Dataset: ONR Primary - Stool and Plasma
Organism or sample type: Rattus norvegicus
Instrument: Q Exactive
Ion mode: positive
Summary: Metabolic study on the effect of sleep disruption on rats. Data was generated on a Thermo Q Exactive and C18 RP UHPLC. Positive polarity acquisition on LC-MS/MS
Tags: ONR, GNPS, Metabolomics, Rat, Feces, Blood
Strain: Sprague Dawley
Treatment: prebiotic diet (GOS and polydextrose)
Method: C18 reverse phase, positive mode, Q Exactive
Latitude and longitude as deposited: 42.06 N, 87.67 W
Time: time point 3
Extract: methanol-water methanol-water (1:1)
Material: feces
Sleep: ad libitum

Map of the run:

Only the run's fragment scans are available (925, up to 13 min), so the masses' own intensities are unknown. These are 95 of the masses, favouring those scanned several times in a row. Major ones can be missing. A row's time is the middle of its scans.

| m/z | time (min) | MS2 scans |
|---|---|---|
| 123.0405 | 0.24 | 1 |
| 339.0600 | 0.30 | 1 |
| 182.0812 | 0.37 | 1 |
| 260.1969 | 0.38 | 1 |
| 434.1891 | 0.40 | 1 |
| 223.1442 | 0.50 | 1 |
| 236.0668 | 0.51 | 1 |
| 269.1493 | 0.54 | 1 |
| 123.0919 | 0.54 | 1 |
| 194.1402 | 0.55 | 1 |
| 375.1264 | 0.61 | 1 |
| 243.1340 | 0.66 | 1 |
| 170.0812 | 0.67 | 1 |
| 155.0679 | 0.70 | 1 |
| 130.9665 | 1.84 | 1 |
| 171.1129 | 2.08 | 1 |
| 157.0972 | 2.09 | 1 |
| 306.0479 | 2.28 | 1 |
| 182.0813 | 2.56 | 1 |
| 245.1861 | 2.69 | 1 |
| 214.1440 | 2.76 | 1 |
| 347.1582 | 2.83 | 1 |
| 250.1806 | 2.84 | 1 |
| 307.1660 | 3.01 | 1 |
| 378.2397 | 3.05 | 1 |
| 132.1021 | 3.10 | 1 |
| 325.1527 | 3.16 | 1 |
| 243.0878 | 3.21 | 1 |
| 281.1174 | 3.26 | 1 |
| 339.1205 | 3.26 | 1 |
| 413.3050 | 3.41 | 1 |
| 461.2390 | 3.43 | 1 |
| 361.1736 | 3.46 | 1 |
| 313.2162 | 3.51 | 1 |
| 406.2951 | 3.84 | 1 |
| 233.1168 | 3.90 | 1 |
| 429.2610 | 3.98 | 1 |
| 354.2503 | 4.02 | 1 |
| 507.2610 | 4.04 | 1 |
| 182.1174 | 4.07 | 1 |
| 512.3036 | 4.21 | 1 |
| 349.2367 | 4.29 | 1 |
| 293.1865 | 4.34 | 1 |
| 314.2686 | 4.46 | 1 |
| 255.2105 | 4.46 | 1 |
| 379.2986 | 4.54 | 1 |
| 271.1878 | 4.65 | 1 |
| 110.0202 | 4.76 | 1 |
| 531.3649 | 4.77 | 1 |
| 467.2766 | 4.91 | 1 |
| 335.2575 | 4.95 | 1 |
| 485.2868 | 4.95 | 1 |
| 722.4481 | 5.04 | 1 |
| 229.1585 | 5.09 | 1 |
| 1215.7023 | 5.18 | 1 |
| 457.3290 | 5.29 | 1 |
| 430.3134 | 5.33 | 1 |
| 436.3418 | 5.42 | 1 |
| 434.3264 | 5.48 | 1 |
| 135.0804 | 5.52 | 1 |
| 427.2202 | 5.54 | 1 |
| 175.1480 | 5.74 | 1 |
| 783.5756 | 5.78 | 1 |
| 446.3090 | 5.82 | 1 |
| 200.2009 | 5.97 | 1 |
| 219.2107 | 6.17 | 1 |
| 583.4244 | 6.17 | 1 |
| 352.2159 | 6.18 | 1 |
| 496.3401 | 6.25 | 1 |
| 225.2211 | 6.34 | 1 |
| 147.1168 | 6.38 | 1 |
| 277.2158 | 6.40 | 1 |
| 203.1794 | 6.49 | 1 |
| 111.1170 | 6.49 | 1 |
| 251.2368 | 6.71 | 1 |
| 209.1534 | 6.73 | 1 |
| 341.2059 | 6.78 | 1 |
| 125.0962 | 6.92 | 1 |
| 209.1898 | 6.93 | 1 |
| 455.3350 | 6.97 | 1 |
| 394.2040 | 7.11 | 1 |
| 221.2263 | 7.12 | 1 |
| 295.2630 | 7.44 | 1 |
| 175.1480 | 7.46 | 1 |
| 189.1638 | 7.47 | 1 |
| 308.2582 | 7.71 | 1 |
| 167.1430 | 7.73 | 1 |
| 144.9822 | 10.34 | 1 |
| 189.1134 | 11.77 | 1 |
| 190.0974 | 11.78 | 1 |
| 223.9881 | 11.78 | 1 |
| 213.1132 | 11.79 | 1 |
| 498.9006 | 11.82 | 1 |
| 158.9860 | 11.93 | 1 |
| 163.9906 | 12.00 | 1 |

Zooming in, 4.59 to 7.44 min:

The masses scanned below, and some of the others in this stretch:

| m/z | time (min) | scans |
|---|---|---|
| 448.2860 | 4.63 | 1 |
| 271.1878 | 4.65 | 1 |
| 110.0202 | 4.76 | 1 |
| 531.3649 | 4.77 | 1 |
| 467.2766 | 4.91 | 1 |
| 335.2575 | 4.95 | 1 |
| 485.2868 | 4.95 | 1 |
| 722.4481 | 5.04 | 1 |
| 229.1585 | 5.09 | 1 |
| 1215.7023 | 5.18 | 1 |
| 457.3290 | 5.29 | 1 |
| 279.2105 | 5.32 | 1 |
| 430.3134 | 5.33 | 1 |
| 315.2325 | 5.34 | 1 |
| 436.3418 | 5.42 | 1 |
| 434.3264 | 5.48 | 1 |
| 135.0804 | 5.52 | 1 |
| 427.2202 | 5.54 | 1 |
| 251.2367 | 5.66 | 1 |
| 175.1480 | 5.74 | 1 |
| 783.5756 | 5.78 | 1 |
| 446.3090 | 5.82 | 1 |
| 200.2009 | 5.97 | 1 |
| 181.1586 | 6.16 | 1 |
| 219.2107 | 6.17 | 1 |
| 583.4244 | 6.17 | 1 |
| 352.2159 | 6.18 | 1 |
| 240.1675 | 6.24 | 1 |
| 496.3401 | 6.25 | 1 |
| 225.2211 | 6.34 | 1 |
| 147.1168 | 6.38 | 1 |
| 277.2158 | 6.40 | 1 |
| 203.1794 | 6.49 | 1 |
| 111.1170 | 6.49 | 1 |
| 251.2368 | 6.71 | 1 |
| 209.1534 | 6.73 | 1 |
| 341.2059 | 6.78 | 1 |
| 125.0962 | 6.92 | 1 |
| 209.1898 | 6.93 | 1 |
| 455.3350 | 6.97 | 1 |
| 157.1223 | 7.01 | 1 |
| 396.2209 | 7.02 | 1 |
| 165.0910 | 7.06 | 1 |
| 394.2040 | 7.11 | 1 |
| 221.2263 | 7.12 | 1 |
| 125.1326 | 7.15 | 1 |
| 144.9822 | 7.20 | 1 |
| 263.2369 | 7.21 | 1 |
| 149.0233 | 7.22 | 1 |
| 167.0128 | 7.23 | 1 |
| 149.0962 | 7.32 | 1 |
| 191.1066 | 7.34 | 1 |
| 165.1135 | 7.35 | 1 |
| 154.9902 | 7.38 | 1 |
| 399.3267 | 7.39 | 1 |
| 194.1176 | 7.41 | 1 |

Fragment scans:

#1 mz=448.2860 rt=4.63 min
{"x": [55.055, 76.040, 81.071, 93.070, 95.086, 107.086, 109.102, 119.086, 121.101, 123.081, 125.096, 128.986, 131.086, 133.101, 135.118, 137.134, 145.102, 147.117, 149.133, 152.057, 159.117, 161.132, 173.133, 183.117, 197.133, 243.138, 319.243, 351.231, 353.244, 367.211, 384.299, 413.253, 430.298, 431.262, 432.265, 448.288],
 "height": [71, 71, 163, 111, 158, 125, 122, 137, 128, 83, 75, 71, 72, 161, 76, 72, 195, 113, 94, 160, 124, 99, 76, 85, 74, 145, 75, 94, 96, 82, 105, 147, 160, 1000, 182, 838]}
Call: Precursor loses NH3 to 431.262. Fragments with one fitting formula: 173.133 C13H17+, 159.117 C12H15+, 149.133 C11H17+, 147.117 C11H15+, 145.102 C11H13+, 135.118 C10H15+, 133.101 C10H13+, 131.086 C10H11+, 125.096 C8H13O+, 123.081 C8H11O+, 121.101 C9H13+, 119.086 C9H11+, 109.102 C8H13+, 107.086 C8H11+, 93.070 C7H9+, 81.071 C6H9+, 76.040 C2H6NO2+. Formula: undetermined. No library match.

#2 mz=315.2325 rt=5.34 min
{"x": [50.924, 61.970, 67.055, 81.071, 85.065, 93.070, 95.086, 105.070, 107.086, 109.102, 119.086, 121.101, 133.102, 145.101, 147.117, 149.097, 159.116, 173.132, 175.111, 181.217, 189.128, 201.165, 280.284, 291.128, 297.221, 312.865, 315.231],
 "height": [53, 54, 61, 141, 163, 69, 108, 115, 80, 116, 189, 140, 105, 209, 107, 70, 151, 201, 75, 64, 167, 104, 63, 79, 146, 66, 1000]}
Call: Best ion formula, uncertain: C21H31O2+.
Fragment ions:
315.231 C21H31O2+ precursor
297.221 C21H29O+ (H2O lost)
201.165 C15H21+
189.128 C13H17O+
175.111 C12H15O+
173.132 C13H17+
159.116 C12H15+
149.097 C10H13O+
147.117 C11H15+
145.101 C11H13+
133.102 C10H13+
121.101 C9H13+
119.086 C9H11+
109.102 C8H13+
107.086 C8H11+
105.070 C8H9+
95.086 C7H11+
93.070 C7H9+
85.065 C5H9O+
81.071 C6H9+
67.055 C5H7+
Possible structures (probability):
Alfaxalone, CC(=O)C1CCC2C3CCC4CC(O)CCC4(C)C3C(=O)CC12C as [M+H-H2O]+: 22%
16-Dehydropregnenolone, CC(=O)C1=CCC2C3CC=C4CC(O)CCC4(C)C3CCC12C as [M+H]+: 8%
5beta-pregn-11-ene-3,20-dione, CC(=O)C1CCC2C3CCC4CC(=O)CCC4(C)C3C=CC12C as [M+H]+: 7%
Progesterone, CC(=O)C1CCC2C3CC=C4CC(=O)CCC4(C)C3CCC12C as [M+H]+: 4%
none of these: 59%

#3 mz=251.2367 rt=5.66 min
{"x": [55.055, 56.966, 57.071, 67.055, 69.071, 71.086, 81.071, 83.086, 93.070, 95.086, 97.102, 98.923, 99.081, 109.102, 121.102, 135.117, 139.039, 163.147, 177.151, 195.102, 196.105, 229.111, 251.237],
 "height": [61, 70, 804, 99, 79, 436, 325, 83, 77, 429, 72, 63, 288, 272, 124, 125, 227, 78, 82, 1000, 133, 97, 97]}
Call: Composition C17H31O+; not identified further.
Fragment ions:
251.237 C17H31O+ precursor
135.117 C10H15+
121.102 C9H13+
109.102 C8H13+
99.081 C6H11O+
97.102 C7H13+
95.086 C7H11+
93.070 C7H9+
83.086 C6H11+
81.071 C6H9+
71.086 C5H11+
69.071 C5H9+
67.055 C5H7+
57.071 C4H9+
55.055 C4H7+

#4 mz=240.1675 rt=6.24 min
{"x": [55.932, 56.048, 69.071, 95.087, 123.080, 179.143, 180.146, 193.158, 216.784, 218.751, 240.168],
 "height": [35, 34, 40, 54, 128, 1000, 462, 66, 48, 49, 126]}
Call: Tentatively 3,4-Dimethyl-5-pentyl-2-furanpropanoic acid, CCCCCc1oc(CCC(=O)O)c(C)c1C or a related isomer (C14H22O3, [M+H]+). What was isolated is the M+1 isotope of that ion.

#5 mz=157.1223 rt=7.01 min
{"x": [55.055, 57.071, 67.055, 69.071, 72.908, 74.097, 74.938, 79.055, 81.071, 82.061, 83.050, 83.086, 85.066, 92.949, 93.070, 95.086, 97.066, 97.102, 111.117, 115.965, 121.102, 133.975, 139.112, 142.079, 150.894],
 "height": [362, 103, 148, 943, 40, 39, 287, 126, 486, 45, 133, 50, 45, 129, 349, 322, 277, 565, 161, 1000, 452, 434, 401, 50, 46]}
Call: Ion C9H17O2+, likely [M+H]+ of C9H16O2; structure open.
Fragment ions:
139.112 C9H15O+ (H2O lost)
121.102 C9H13+ (2 H2O lost)
111.117 C8H15+ (CH2O2 lost)
97.102 C7H13+ (C2H4O2 lost)
97.066 C6H9O+ (C3H8O lost)
95.086 C7H11+ (C2H6O2 lost)
93.070 C7H9+
85.066 C5H9O+ (C4H8O lost)
83.086 C6H11+ (C3H6O2 lost)
83.050 C5H7O+ (C4H10O lost)
81.071 C6H9+ (C3H8O2 lost)
79.055 C6H7+
69.071 C5H9+ (C4H8O2 lost)
67.055 C5H7+ (C4H10O2 lost)
57.071 C4H9+
55.055 C4H7+
Possible structures for C9H16O2 [M+H]+ (probability):
Delta-nonalactone, CCCCC1CCCC(=O)O1: 10%
Allyl hexanoate, C=CCOC(=O)CCCCC: 8%
Hept-trans-2-en-1-yl acetate, CCCCC=CCOC(C)=O: 6%
8-ethyloxocan-2-one, CCC1CCCCCC(=O)O1: 6%
-Nonanolactone, CCCCCC1CCC(=O)O1: 5%
none of these: 65%

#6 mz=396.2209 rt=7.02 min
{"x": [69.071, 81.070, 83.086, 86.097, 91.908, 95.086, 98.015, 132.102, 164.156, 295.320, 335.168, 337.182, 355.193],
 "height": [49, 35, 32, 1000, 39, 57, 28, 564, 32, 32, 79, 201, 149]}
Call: Formula candidates: C21H34NO4S+, score 0.52. Top candidate: [M+H]+ of C21H33NO4S. If C21H34NO4S+: fragments: 335.168 C19H27O3S+, 132.102 C6H14NO2+, 95.086 C7H11+, 86.097 C5H12N+, 69.071 C5H9+. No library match.

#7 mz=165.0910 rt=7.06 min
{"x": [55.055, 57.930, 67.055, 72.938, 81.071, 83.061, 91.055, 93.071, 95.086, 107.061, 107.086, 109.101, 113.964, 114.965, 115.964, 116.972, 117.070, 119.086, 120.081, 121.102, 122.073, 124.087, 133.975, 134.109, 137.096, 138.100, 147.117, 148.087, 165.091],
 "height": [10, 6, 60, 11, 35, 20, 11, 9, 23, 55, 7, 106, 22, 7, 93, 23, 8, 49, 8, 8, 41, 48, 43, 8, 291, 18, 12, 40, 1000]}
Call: Ion C10H13O2+, likely [M+H]+ of C10H12O2; structure open.
Fragment ions:
165.091 C10H13O2+ precursor
137.096 C9H13O+ (CO lost)
122.073 C8H10O+•
119.086 C9H11+ (CH2O2 lost)
109.101 C8H13+ (C2O2 lost)
95.086 C7H11+ (C3H2O2 lost)
81.071 C6H9+ (C4H4O2 lost)
67.055 C5H7+ (C5H6O2 lost)
Possible structures for C10H12O2 [M+H]+ (probability):
Duroquinone, CC1=C(C)C(=O)C(C)=C(C)C1=O: 37%
none of these: 63%

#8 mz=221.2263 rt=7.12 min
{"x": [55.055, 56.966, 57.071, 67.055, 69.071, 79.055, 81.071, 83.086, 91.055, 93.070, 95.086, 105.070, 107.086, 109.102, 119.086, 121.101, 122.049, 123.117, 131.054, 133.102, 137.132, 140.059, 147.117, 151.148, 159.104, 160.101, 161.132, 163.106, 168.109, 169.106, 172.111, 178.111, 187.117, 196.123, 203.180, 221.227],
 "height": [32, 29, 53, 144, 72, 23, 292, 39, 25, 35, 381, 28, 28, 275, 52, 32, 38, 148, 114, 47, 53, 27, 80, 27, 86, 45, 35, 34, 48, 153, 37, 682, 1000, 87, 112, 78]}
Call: Best ion formula, uncertain: C16H29+. The call may need more than this one scan. Some main peaks are unassigned, so the spectrum may be mixed.

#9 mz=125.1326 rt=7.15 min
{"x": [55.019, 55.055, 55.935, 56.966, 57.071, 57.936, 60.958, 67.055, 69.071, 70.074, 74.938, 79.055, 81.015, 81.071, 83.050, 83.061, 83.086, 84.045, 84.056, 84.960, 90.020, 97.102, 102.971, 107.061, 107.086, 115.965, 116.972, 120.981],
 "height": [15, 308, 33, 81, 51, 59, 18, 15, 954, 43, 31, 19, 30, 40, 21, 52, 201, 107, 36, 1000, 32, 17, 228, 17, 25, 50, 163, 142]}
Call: Composition C9H17+; not identified further.

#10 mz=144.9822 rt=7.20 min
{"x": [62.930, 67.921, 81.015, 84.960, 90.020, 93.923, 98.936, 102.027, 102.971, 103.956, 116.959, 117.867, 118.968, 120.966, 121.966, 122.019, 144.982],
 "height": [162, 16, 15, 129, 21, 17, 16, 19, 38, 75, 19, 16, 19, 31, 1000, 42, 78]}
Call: Likely inorganic or metal-containing ion.

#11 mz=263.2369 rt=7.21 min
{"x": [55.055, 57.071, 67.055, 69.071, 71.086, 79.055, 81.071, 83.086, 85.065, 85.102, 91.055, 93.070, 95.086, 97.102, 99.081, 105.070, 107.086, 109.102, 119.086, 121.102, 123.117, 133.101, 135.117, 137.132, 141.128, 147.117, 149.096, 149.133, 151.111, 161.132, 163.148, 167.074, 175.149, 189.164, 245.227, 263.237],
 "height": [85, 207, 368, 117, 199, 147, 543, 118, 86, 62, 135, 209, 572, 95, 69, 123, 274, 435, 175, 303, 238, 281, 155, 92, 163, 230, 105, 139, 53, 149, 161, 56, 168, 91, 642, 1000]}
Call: Composition C18H31O+; not identified further. Likely class: Fatty Acyls.
Fragment ions:
263.237 C18H31O+ precursor
245.227 C18H29+ (H2O lost)
189.164 C14H21+ (C4H10O lost)
175.149 C13H19+ (C5H12O lost)
163.148 C12H19+
161.132 C12H17+
151.111 C10H15O+
149.133 C11H17+
149.096 C10H13O+
147.117 C11H15+
141.128 C9H17O+
137.132 C10H17+
135.117 C10H15+
133.101 C10H13+
123.117 C9H15+
121.102 C9H13+
119.086 C9H11+
109.102 C8H13+
107.086 C8H11+
105.070 C8H9+
99.081 C6H11O+
97.102 C7H13+
95.086 C7H11+
93.070 C7H9+
91.055 C7H7+
85.102 C6H13+
85.065 C5H9O+
83.086 C6H11+
81.071 C6H9+
79.055 C6H7+
71.086 C5H11+
69.071 C5H9+
67.055 C5H7+
57.071 C4H9+
55.055 C4H7+

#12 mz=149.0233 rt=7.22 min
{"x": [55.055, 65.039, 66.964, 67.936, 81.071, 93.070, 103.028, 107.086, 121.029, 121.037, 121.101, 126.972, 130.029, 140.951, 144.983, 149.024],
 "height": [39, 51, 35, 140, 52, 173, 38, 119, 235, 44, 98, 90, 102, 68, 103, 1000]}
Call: Best ion formula, uncertain: C8H5O3+.

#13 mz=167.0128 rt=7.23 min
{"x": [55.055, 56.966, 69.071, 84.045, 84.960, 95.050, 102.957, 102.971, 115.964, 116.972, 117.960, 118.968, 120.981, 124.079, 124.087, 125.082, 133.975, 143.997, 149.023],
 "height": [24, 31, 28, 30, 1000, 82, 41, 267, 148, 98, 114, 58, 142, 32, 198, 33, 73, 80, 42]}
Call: Likely inorganic or metal-containing ion.

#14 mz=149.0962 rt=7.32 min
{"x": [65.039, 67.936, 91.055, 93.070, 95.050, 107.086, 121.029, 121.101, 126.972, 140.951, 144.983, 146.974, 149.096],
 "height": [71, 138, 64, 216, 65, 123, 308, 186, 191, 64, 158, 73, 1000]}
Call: Composition C10H13O+; not identified further.

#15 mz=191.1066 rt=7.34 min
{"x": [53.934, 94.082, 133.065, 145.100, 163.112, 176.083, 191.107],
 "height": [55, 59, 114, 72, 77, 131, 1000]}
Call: Ion C12H15O2+, likely [M+H]+ of C12H14O2; structure open.
Fragment ions:
191.107 C12H15O2+ precursor
176.083 C11H12O2+•
163.112 C11H15O+ (CO lost)
133.065 C9H9O+ (C3H6O lost)
Possible structures for C12H14O2 [M+H]+ (probability):
2,5,7-trimethyl-2H-chromen-6-ol, Cc1cc2c(c(C)c1O)C=CC(C)O2: 39%
5,7,8-trimethyl-2H-chromen-6-ol, Cc1c(C)c2c(c(C)c1O)C=CCO2: 17%
3,3,7-trimethyl-2H-1-benzofuran-5-carbaldehyde, Cc1cc(C=O)cc2c1OCC2(C)C: 7%
none of these: 37%

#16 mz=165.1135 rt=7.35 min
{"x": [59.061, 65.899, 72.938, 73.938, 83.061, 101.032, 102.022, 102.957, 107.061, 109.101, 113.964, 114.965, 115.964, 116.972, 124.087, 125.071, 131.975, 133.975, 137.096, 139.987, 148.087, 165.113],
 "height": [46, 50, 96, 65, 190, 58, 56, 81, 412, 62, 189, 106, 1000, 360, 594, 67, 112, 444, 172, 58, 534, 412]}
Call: Best ion formula, uncertain: C8H13N4+.

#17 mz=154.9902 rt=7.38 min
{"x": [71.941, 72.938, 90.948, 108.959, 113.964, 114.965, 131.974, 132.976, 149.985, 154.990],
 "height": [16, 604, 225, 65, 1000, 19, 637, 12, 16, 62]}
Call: Likely inorganic or metal-containing ion.

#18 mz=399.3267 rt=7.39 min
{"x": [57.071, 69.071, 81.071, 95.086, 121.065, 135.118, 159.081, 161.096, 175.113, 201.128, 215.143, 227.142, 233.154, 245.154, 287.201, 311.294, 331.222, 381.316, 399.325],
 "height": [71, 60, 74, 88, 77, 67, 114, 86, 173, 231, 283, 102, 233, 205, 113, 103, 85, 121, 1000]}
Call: Best ion formula, uncertain: C27H43O2+.
Fragment ions:
399.325 C27H43O2+ precursor
381.316 C27H41O+ (H2O lost)
311.294 C20H39O2+ (C7H4 lost)
287.201 C19H27O2+
245.154 C16H21O2+
233.154 C15H21O2+
215.143 C15H19O+
201.128 C14H17O+
175.113 C12H15O+
161.096 C11H13O+
159.081 C11H11O+
135.118 C10H15+
121.065 C8H9O+
95.086 C7H11+
81.071 C6H9+
69.071 C5H9+
57.071 C4H9+
Possible structures for C27H42O2 [M+H]+ (probability):
CC(C)CCCC(C)C1CCC2C3=C(CCC21C)C1(C)CCC(O)CC1=CC3=O: 35%
calicoferol E, Cc1ccc(O)cc1CCC1C(=O)CCC2(C)C(C(C)CCCC(C)C)CCC12: 8%
CC(C)CCCC(C)C1CCC2C3=CCC4CC(=O)CCC4(C)C3C(=O)CC21C: 6%
none of these: 51%

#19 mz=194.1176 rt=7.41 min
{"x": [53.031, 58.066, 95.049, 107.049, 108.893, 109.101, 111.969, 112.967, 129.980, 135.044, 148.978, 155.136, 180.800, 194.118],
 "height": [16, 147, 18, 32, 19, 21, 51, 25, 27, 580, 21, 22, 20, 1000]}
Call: [M]+ of C11H16NO2; best candidate, uncertain: (4-carboxyphenyl)methyl-trimethylazanium, C[N+](C)(C)Cc1ccc(C(=O)O)cc1.
Fragment ions:
194.118 C11H16NO2+ precursor
135.044 C8H7O2+ (C3H9N lost)
107.049 C7H7O+ (C4H9NO lost)
58.066 C3H8N+
Possible structures for C11H16NO2 [M]+ (probability):
(4-carboxyphenyl)methyl-trimethylazanium, C[N+](C)(C)Cc1ccc(C(=O)O)cc1: 57%
(3-carboxyphenyl)methyl-trimethylazanium, C[N+](C)(C)Cc1cccc(C(=O)O)c1: 6%
none of these: 37%

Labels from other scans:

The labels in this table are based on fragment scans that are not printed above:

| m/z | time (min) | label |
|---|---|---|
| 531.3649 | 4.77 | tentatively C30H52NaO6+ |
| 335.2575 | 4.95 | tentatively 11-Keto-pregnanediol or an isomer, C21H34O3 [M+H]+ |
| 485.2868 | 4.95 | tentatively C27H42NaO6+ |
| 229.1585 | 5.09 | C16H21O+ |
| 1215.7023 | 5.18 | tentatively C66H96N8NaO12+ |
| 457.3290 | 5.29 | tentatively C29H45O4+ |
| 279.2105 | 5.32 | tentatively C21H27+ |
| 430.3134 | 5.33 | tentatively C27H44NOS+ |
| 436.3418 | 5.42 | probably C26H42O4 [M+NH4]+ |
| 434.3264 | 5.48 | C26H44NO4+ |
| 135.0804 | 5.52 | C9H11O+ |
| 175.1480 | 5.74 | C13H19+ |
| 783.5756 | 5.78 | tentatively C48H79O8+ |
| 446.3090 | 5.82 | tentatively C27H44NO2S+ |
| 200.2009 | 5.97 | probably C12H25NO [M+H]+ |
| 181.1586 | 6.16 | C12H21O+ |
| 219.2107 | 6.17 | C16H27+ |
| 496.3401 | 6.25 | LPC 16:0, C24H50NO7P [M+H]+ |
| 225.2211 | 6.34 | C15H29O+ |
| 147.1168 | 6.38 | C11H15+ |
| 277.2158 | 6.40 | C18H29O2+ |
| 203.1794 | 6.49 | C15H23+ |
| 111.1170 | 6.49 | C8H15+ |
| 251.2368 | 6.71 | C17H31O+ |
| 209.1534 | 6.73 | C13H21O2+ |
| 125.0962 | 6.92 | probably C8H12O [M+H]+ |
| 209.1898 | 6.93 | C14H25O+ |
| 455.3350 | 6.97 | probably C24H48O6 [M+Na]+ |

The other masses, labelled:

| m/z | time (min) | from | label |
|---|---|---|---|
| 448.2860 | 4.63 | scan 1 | unknown |
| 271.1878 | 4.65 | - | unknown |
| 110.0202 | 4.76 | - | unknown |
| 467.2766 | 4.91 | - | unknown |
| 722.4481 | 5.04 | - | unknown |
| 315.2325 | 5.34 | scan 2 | tentatively C21H31O2+ |
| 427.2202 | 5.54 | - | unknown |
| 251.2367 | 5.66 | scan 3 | C17H31O+ |
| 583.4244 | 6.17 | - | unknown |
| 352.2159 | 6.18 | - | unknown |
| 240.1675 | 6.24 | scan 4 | perhaps an isotope peak of C14H23O3+ |
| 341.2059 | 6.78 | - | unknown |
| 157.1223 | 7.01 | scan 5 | probably C9H16O2 [M+H]+ |
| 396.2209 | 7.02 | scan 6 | unknown |
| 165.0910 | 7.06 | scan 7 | probably C10H12O2 [M+H]+ |
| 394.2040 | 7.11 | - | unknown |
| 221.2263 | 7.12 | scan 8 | tentatively C16H29+ (the spectrum may be mixed) |
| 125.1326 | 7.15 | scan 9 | probably C9H17+ |
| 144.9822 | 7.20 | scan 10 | probably an inorganic or metal-containing ion |
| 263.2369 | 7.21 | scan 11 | C18H31O+ |
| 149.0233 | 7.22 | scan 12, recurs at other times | tentatively C8H5O3+ (perhaps background, or a peak's tail) |
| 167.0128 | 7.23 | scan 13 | probably an inorganic or metal-containing ion |
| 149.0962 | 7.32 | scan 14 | probably C10H13O+ |
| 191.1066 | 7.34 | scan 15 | probably C12H14O2 [M+H]+ |
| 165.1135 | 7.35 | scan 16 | tentatively C8H13N4+ |
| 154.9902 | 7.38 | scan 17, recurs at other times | probably an inorganic or metal-containing ion (perhaps background, or a peak's tail) |
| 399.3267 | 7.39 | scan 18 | tentatively C27H43O2+ |
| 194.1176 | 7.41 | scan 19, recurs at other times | tentatively (4-carboxyphenyl)methyl-trimethylazanium, C11H16NO2 [M]+, usually a lab contaminant (perhaps background, or a peak's tail) |